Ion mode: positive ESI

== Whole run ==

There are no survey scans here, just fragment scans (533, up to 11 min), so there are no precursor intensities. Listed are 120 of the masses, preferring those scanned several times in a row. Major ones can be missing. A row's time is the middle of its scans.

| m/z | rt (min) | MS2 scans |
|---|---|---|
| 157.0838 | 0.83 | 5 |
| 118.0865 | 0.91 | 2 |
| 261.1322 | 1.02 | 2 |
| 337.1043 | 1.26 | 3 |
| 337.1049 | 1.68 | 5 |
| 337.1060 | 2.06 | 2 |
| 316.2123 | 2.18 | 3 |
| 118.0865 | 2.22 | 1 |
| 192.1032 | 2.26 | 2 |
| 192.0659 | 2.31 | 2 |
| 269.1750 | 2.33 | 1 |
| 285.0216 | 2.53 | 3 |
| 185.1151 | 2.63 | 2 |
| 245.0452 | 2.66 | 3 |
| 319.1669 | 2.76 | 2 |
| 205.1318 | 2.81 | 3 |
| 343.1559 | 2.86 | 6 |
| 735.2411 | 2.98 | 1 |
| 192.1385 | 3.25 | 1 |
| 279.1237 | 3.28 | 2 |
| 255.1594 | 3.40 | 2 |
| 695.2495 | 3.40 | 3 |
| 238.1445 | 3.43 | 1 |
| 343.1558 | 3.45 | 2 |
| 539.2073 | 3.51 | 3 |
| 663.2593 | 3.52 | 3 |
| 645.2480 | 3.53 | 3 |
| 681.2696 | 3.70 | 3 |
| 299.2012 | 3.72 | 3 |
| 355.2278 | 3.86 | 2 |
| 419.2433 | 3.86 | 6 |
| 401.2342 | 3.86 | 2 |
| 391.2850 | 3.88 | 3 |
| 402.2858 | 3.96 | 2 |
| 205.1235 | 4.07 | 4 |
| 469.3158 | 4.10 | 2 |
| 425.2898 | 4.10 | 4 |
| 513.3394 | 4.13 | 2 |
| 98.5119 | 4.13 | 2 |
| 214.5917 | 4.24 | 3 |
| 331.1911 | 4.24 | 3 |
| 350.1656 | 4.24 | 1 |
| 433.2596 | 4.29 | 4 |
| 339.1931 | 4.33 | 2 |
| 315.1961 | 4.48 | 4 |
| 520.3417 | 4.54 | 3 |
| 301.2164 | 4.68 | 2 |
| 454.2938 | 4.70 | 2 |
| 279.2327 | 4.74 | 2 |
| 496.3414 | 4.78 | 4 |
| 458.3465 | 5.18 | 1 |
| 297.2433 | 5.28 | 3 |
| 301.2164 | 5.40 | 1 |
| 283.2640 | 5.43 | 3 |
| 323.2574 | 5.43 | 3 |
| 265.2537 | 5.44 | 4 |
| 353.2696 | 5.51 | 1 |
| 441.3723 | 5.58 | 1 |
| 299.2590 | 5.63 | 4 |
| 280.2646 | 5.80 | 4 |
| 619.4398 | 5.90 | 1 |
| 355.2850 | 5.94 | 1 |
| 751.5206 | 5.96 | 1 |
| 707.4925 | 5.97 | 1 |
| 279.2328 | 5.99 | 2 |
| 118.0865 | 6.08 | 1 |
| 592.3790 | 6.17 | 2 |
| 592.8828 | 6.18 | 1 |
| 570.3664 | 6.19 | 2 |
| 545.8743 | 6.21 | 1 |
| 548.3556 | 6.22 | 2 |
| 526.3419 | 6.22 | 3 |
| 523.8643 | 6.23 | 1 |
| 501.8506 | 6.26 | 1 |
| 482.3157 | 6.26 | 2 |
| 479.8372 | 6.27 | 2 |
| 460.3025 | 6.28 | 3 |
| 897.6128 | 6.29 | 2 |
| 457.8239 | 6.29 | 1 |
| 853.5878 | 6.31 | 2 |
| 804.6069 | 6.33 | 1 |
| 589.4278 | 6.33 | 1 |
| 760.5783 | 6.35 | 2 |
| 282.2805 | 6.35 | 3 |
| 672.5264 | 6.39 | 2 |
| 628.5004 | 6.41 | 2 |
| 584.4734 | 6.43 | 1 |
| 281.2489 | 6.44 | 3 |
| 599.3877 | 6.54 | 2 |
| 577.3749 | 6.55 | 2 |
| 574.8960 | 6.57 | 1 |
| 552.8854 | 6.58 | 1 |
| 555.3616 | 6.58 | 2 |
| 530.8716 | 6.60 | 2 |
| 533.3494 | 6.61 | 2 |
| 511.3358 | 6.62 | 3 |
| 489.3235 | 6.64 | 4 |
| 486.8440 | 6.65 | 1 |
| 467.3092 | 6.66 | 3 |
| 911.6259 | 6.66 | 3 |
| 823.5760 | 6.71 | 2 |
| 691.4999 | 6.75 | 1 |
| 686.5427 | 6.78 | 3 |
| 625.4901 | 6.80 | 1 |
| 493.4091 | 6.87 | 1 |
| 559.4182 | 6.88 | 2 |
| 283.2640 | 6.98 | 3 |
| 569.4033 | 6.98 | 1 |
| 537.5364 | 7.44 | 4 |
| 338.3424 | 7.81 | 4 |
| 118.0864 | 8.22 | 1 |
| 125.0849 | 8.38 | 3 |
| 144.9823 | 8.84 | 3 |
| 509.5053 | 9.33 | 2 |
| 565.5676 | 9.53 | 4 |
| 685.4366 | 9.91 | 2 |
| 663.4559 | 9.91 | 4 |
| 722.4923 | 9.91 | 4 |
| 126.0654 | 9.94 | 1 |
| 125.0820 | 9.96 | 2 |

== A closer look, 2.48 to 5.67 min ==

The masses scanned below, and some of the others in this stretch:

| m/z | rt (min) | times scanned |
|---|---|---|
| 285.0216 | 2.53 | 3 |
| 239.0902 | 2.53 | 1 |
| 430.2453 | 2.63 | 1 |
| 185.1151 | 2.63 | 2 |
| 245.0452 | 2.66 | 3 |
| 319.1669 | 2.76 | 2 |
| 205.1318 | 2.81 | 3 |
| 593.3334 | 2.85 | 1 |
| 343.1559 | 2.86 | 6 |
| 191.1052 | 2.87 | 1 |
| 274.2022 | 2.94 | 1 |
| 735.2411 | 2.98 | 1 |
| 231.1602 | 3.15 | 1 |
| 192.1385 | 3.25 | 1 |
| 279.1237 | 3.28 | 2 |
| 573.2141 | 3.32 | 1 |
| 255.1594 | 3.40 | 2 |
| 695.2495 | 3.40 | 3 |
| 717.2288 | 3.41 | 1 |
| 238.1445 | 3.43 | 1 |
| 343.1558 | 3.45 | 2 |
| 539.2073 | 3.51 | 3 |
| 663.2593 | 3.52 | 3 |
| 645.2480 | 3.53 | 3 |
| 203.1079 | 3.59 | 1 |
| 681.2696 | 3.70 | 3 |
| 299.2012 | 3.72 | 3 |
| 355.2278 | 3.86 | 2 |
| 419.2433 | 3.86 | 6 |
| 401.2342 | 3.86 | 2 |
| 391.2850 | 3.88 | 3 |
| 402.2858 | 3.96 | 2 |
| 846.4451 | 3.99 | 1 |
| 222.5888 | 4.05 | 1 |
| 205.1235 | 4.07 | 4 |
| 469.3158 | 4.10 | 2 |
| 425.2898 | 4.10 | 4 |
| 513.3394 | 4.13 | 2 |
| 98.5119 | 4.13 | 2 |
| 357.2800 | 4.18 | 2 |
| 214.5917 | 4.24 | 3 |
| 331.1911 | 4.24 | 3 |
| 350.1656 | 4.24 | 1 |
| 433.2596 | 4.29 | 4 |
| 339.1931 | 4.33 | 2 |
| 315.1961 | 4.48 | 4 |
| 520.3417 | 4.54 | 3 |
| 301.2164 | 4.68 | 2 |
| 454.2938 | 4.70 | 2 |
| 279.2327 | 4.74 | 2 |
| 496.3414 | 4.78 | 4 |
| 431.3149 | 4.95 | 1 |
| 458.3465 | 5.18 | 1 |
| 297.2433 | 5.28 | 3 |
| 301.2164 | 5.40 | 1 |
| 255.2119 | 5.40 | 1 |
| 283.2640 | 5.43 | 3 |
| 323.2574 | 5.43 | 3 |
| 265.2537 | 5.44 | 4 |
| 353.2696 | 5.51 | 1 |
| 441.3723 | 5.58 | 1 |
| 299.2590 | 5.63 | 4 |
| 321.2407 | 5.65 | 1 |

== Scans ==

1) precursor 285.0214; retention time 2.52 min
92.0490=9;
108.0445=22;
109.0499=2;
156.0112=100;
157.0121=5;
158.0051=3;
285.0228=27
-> C10H9ClN4O2S, seen as [M+H]+; assigned to Sulfachloropyridazine, Nc1ccc(S(=O)(=O)Nc2ccc(Cl)nn2)cc1. Confidence 0.91.
Structure candidates for C10H9ClN4O2S [M+H]+, most likely first: 0.91 Sulfachloropyridazine, Nc1ccc(S(=O)(=O)Nc2ccc(Cl)nn2)cc1; 0.04 Sulfaclozine, Nc1ccc(S(=O)(=O)Nc2cncc(Cl)n2)cc1; 0.05 something else
Annotated peaks: 92.0490 C6H6N+ from *c1ccc(N)cc1; 108.0445 C6H6NO+; 156.0112 C6H6NO2S+ from *S(=O)(=O)c1ccc(N)cc1; 285.0228 C10H10ClN4O2S+ (precursor)

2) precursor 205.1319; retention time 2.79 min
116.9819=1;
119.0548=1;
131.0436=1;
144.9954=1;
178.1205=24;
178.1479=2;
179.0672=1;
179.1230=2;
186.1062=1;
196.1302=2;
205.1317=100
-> The ion is C10H18N2NaO+. Confidence 0.94.
Annotated peaks: 178.1205 C9H17NNaO+; 205.1317 C10H18N2NaO+ (precursor)

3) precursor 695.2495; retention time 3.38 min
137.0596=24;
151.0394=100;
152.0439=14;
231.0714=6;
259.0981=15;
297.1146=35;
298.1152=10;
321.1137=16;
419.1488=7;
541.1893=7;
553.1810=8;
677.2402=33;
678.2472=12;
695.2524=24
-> The ion is C40H39O11+. Confidence 0.95.
Annotated peaks: 137.0596 C8H9O2+; 151.0394 C8H7O3+; 231.0714 C6H15O9+; 321.1137 C20H17O4+; 419.1488 C25H23O6+; 677.2402 C40H37O10+; 678.2472 C40H38O10+•; 695.2524 C40H39O11+ (precursor)

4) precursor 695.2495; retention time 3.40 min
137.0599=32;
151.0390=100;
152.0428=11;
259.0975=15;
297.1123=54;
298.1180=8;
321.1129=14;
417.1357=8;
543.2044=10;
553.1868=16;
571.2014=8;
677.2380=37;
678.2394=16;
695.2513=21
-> The ion is C40H39O11+. Confidence 0.95.
Annotated peaks: 137.0599 C8H9O2+; 151.0390 C8H7O3+; 259.0975 C15H15O4+; 297.1123 C18H17O4+; 321.1129 C20H17O4+; 417.1357 C25H21O6+; 543.2044 C32H31O8+; 553.1868 C33H29O8+; 677.2380 C40H37O10+; 695.2513 C40H39O11+ (precursor)

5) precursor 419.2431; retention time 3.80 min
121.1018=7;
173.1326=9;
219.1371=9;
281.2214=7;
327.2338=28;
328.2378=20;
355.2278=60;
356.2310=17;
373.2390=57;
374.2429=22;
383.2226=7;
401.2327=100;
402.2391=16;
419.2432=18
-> The ion is C24H35O6+. Confidence 0.99.
Structure candidates for C24H34O6 [M+H]+, most likely first: 0.07 CC12CCC(OC=O)CC1CCC1C2CC(O)C2(C)C(C3=CC(=O)OC3)CCC12O; 0.05 Gitaloxigenin, CC12CCC(O)CC1CCC1C2CCC2(C)C(C3=CC(=O)OC3)C(OC=O)CC12O; 0.05 CC12CCC(OC=O)CC1CCC1C2CCC2(C)C(C3=CC(=O)OC3)C(O)CC12O; 0.83 something else
Annotated peaks: 121.1018 C9H13+; 173.1326 C13H17+; 219.1371 C14H19O2+; 328.2378 C22H32O2+•; 355.2278 C23H31O3+; 373.2390 C23H33O4+; 383.2226 C24H31O4+; 401.2327 C24H33O5+; 402.2391 C24H34O5+•; 419.2432 C24H35O6+ (precursor)

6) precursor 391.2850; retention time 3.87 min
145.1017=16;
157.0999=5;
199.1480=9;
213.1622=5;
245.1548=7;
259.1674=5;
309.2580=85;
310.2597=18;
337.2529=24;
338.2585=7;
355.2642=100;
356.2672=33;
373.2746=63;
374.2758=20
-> [M+H]+ of 12-Ketolithocholic acid (C24H38O4); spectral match. CC(CCC(=O)O)C1CCC2C3CCC4CC(O)CCC4(C)C3CC(=O)C12C Isomers are not excluded.
Annotated peaks: 145.1017 C11H13+; 199.1480 C15H19+; 213.1622 C16H21+; 245.1548 C16H21O2+; 259.1674 C17H23O2+; 309.2580 C23H33+; 337.2529 C24H33O+; 355.2642 C24H35O2+; 373.2746 C24H37O3+

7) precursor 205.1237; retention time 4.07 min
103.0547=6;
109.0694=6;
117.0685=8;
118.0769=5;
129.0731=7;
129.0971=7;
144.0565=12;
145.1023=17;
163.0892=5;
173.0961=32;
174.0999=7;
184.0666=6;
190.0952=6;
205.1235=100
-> The ion is C13H17O2+. A better scan would help confirm this.

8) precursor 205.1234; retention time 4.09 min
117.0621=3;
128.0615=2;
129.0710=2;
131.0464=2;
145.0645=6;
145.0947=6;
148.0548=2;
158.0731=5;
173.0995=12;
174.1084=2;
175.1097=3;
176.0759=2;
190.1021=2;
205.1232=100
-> The ion is C13H17O2+. A better scan would help confirm this.

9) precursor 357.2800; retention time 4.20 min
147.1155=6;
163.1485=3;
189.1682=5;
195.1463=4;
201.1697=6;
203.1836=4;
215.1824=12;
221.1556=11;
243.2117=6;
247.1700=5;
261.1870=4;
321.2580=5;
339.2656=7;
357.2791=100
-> The ion is C24H37O2+.

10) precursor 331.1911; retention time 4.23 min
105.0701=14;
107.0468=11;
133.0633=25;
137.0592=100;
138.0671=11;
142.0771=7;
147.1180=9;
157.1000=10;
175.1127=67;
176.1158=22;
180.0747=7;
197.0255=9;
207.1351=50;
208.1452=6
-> [M+H]+ of C20H26O4; best candidate, uncertain: dihydroguaiaretic acid, COc1cc(CC(C)C(C)Cc2ccc(O)c(OC)c2)ccc1O. A better scan would help confirm this. Confidence 0.67.
Structure candidates for C20H26O4 [M+H]+, most likely first: 0.67 dihydroguaiaretic acid, COc1cc(CC(C)C(C)Cc2ccc(O)c(OC)c2)ccc1O; 0.03 dimethylnordihydroguarierate acid, COc1ccc(CC(C)C(C)Cc2ccc(OC)c(O)c2)cc1O; 0.30 something else
Annotated peaks: 105.0701 C8H9+; 137.0592 C8H9O2+; 138.0671 C8H10O2+•; 157.1000 C12H13+; 175.1127 C12H15O+

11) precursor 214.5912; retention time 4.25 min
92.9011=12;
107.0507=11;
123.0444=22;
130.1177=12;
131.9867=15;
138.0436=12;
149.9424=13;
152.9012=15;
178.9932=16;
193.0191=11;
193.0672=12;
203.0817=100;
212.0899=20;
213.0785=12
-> Unknown.

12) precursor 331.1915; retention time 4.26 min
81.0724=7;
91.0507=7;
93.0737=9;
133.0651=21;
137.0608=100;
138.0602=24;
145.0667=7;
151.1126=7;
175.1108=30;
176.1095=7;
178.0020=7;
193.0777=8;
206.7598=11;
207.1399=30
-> The ion is C20H27O4+. A better scan would help confirm this.

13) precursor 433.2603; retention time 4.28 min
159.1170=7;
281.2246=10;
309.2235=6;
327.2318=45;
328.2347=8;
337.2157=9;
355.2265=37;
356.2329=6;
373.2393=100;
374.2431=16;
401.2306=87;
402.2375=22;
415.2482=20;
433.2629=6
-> Ion C25H37O6+, likely [M+H]+ of C25H36O6; structure open. Confidence 0.88.
Annotated peaks: 159.1170 C12H15+; 281.2246 C21H29+; 327.2318 C22H31O2+; 337.2157 C23H29O2+; 355.2265 C23H31O3+; 373.2393 C23H33O4+; 401.2306 C24H33O5+; 402.2375 C24H34O5+•; 415.2482 C25H35O5+; 433.2629 C25H37O6+ (precursor)

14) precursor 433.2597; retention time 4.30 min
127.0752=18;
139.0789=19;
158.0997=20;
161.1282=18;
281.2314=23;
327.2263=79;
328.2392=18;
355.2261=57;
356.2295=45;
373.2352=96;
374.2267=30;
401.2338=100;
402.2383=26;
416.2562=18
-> The ion is C25H37O6+. A better scan would help confirm this. Some main peaks are unassigned, so the spectrum may be mixed.

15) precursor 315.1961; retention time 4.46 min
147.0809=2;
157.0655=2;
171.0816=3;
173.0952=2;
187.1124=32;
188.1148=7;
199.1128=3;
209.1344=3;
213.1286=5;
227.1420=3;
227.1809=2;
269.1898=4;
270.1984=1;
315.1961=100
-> Formula C20H26O3, ion [M+H]+. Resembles 1,4a-dimethyl-9-oxo-7-propan-2-yl-3,4,10,10a-tetrahydro-2H-phenanthrene-1-carboxylic acid (C12CC(=O)c3cc(C(C)C)ccc3C1(C)CCCC2(C)C(=O)O) but not peak for peak; possibly an isomer.
Annotated peaks: 147.0809 C10H11O+; 157.0655 C11H9O+; 173.0952 C12H13O+; 187.1124 C13H15O+; 199.1128 C14H15O+; 213.1286 C15H17O+; 227.1420 C16H19O+; 269.1898 C19H25O+; 315.1961 C20H27O3+ (precursor)

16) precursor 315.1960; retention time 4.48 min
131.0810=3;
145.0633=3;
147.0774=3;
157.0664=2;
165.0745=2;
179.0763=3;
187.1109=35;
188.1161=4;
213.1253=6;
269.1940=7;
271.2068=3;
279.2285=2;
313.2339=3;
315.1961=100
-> Tentatively CC(C)c1ccc2c(c1)C(=O)CC1C(C)(C(=O)O)CCCC21C or a related isomer (C20H26O3, [M+H]+). Confidence 0.59. Class: Prenol lipids.
Structure candidates for C20H26O3 [M+H]+, most likely first: 0.45 CC(C)c1ccc2c(c1)C(=O)CC1C(C)(C(=O)O)CCCC21C; 0.55 something else
Annotated peaks: 187.1109 C13H15O+; 271.2068 C19H27O+; 315.1961 C20H27O3+ (precursor)

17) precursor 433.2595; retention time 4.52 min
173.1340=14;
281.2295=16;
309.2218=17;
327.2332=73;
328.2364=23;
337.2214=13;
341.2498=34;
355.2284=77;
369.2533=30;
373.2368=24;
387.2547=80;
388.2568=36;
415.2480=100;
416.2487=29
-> Ion C25H37O6+, likely [M+H]+ of C25H36O6; structure open. Confidence 0.82.
Structure candidates for C25H36O6 [M+H]+, most likely first: 0.05 COC(=O)C1(C)CCCC2(C)C1CCC13C=C(C(C)C)C(CC21)C(C(=O)O)C3C(=O)O (in silico); 0.04 CCC1(C(=O)O)CCCC2(C)C1CCC13C=C(C(C)C)C(CC21)C(C(=O)O)C3C(=O)O; 0.04 COC(=O)C1C2CC3C4(C)CCCC(C)(C(=O)O)C4CCC3(C=C2C(C)C)C1C(=O)O (in silico); 0.03 COC(=O)C1C(C(=O)O)C2CC3C4(C)CCCC(C)(C(=O)O)C4CCC13C=C2C(C)C (in silico); 0.84 something else
Annotated peaks: 309.2218 C22H29O+; 327.2332 C22H31O2+; 355.2284 C23H31O3+; 373.2368 C23H33O4+; 387.2547 C24H35O4+; 415.2480 C25H35O5+

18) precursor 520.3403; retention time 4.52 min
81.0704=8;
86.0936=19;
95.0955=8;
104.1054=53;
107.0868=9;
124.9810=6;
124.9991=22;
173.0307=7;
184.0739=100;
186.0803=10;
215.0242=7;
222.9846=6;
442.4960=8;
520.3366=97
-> A weak lead: LPC 18:2, C26H50NO7P, [M+H]+. A better scan would help confirm this. Confidence 0.54.
Annotated peaks: 81.0704 C6H9+; 124.9991 C2H6O4P+; 184.0739 C5H15NO4P+; 520.3366 C26H51NO7P+ (precursor)

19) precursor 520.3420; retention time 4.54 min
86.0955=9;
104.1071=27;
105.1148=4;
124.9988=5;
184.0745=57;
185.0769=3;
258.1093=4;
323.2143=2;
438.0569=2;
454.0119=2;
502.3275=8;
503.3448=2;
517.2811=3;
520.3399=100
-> [M+H]+ of LPC 18:2, C26H50NO7P (rule-based lipid annotation). The chain is known only by its carbons and double bonds.
Annotated peaks: 86.0955 C5H12N+; 104.1071 C5H14NO+; 124.9988 C2H6O4P+; 258.1093 C8H21NO6P+; 502.3275 C26H49NO6P+; 520.3399 C26H51NO7P+ (precursor)

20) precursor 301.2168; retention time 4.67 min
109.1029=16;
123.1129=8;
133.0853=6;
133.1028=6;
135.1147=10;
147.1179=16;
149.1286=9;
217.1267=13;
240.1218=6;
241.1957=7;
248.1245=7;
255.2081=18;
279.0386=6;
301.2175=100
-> The ion is C20H29O2+.

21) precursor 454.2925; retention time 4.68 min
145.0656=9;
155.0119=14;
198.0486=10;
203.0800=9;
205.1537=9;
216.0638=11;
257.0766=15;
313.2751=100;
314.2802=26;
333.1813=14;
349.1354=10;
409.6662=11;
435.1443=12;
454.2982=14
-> [M+H]+ of LPE 16:0, C21H44NO7P (rule-based lipid annotation). Branching and the place of the chain on the backbone are not determined.
Annotated peaks: 145.0656 C10H9O+; 257.0766 C8H18O7P+; 313.2751 C19H37O3+

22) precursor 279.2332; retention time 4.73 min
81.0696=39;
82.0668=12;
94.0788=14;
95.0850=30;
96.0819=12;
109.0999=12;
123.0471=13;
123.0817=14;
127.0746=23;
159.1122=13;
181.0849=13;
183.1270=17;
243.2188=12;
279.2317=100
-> Best ion formula, uncertain: C18H31O2+.

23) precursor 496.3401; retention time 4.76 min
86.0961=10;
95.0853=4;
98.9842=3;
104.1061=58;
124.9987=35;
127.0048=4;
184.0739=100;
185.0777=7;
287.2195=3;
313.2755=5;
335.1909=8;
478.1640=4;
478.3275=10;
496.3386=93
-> Fragments are those of a lysophosphatidylcholine. Mass fits LPC 16:0, C24H50NO7P, as [M+H]+. The spectrum gives chain length, not branching or attachment site.
Annotated peaks: 86.0961 C5H12N+; 104.1061 C5H14NO+; 124.9987 C2H6O4P+; 184.0739 C5H15NO4P+; 478.3275 C24H49NO6P+; 496.3386 C24H51NO7P+ (precursor)

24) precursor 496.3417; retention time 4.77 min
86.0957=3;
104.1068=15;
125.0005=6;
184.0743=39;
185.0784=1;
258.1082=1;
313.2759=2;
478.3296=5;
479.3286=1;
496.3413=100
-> Level 3: LPC 16:0 | C24H50NO7P | [M+H]+. Branching and the place of the chain on the backbone are not determined.
Annotated peaks: 86.0957 C5H12N+; 104.1068 C5H14NO+; 125.0005 C2H6O4P+; 478.3296 C24H49NO6P+; 496.3413 C24H51NO7P+ (precursor)

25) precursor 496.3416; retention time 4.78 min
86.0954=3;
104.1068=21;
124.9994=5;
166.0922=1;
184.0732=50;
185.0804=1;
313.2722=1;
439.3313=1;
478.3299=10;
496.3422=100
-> Lipid: LPC 16:0 (C24H50NO7P, [M+H]+). The spectrum gives chain length, not branching or attachment site.
Annotated peaks: 86.0954 C5H12N+; 104.1068 C5H14NO+; 124.9994 C2H6O4P+; 184.0732 C5H15NO4P+; 478.3299 C24H49NO6P+; 496.3422 C24H51NO7P+ (precursor)

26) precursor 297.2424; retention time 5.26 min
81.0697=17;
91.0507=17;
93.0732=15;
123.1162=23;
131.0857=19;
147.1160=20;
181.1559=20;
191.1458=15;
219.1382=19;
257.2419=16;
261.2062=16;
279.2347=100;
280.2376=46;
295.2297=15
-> The ion is C18H33O3+.

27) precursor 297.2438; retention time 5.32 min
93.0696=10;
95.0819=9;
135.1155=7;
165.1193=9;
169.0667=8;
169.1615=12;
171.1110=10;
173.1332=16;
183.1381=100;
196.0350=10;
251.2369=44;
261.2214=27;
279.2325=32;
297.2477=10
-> The ion is C18H33O3+. Confidence 0.91.
Annotated peaks: 93.0696 C7H9+; 183.1381 C11H19O2+; 251.2369 C17H31O+; 261.2214 C18H29O+; 279.2325 C18H31O2+

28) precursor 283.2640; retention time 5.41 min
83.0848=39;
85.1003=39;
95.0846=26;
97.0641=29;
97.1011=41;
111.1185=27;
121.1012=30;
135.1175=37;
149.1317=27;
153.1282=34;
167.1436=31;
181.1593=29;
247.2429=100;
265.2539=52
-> The ion is C18H35O2+. Confidence 1.00.
Annotated peaks: 83.0848 C6H11+; 85.1003 C6H13+; 95.0846 C7H11+; 97.0641 C6H9O+; 97.1011 C7H13+; 121.1012 C9H13+; 135.1175 C10H15+; 149.1317 C11H17+; 153.1282 C10H17O+; 167.1436 C11H19O+; 181.1593 C12H21O+; 247.2429 C18H31+; 265.2539 C18H33O+

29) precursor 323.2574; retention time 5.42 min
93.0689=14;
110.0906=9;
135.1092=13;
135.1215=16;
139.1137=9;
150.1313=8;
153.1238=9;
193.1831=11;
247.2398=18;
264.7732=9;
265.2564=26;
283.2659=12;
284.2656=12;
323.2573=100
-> Best ion formula, uncertain: C20H35O3+.

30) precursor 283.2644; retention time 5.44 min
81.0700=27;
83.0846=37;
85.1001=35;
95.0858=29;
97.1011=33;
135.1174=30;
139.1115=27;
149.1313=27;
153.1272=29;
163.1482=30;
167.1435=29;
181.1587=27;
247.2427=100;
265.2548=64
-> The ion is C18H35O2+. Confidence 1.00.
Annotated peaks: 81.0700 C6H9+; 83.0846 C6H11+; 85.1001 C6H13+; 95.0858 C7H11+; 97.1011 C7H13+; 135.1174 C10H15+; 139.1115 C9H15O+; 149.1313 C11H17+; 153.1272 C10H17O+; 167.1435 C11H19O+; 181.1587 C12H21O+; 247.2427 C18H31+

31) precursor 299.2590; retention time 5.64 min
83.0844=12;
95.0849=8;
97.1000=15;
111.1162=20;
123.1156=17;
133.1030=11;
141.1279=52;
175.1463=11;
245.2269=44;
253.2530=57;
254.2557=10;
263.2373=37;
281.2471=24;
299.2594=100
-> The ion is C18H35O3+. Confidence 1.00.
Annotated peaks: 83.0844 C6H11+; 95.0849 C7H11+; 97.1000 C7H13+; 111.1162 C8H15+; 123.1156 C9H15+; 141.1279 C9H17O+; 245.2269 C18H29+; 253.2530 C17H33O+; 263.2373 C18H31O+; 281.2471 C18H33O2+; 299.2594 C18H35O3+ (precursor)

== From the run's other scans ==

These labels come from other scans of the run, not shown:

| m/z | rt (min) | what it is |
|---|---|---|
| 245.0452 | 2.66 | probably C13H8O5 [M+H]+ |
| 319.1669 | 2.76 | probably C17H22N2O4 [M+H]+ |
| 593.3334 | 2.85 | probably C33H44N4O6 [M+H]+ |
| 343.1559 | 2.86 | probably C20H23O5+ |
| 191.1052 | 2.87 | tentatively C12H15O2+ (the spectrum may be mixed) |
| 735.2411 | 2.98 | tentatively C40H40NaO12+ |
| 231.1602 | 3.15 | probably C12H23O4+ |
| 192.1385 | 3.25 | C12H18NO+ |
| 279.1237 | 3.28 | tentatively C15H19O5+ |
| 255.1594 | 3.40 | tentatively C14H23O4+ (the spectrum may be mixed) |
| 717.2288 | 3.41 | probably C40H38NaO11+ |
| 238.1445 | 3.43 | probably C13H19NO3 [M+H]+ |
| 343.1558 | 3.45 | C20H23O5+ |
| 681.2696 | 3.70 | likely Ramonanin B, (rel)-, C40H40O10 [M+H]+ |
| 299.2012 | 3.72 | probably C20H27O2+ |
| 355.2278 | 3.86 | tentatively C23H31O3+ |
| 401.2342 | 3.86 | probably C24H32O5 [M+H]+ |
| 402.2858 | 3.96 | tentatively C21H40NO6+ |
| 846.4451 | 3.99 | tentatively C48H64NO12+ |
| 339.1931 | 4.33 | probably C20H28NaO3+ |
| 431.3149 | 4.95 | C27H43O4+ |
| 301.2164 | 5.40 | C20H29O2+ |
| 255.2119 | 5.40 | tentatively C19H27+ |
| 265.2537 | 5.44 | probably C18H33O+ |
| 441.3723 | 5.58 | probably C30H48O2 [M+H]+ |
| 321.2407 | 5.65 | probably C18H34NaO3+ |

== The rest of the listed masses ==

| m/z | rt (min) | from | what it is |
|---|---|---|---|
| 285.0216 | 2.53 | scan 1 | Sulfachloropyridazine, C10H9ClN4O2S [M+H]+, often an added standard |
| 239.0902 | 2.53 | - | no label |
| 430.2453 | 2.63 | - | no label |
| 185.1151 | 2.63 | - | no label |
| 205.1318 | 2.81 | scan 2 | C10H18N2NaO+ |
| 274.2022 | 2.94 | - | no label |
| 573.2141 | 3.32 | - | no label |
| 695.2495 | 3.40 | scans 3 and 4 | C40H39O11+ |
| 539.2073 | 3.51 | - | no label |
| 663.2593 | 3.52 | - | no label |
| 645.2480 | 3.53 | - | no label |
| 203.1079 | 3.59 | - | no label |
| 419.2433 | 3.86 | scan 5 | C24H35O6+ |
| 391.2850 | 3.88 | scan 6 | putatively 12-Ketolithocholic acid, C24H38O4 [M+H]+ |
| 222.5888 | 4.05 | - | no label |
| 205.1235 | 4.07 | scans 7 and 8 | probably C13H17O2+ |
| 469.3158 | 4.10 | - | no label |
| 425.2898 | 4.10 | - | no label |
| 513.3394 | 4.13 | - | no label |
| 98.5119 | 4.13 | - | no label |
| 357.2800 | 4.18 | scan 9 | probably C24H37O2+ |
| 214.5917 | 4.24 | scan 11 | no label |
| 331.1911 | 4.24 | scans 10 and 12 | tentatively dihydroguaiaretic acid, C20H26O4 [M+H]+ |
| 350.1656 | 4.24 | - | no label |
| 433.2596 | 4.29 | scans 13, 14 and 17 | probably C25H36O6 [M+H]+ |
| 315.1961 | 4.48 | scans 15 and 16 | tentatively 1,4a-dimethyl-9-oxo-7-propan-2-yl-3,4,10,10a-tetrahydro-2H-phenanthrene-1-carboxylic acid or an isomer, C20H26O3 [M+H]+ |
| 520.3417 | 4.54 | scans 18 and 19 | LPC 18:2, C26H50NO7P [M+H]+ |
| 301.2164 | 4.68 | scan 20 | probably C20H29O2+ |
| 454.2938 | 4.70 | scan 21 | LPE 16:0, C21H44NO7P [M+H]+ |
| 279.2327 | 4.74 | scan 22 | tentatively C18H31O2+ |
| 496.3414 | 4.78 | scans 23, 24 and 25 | LPC 16:0, C24H50NO7P [M+H]+ |
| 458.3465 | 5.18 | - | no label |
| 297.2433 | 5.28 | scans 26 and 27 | probably C18H33O3+ |
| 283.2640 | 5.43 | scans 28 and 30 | C18H35O2+ |
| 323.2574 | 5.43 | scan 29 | tentatively C20H35O3+ |
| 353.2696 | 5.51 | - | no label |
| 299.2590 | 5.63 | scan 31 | C18H35O3+ |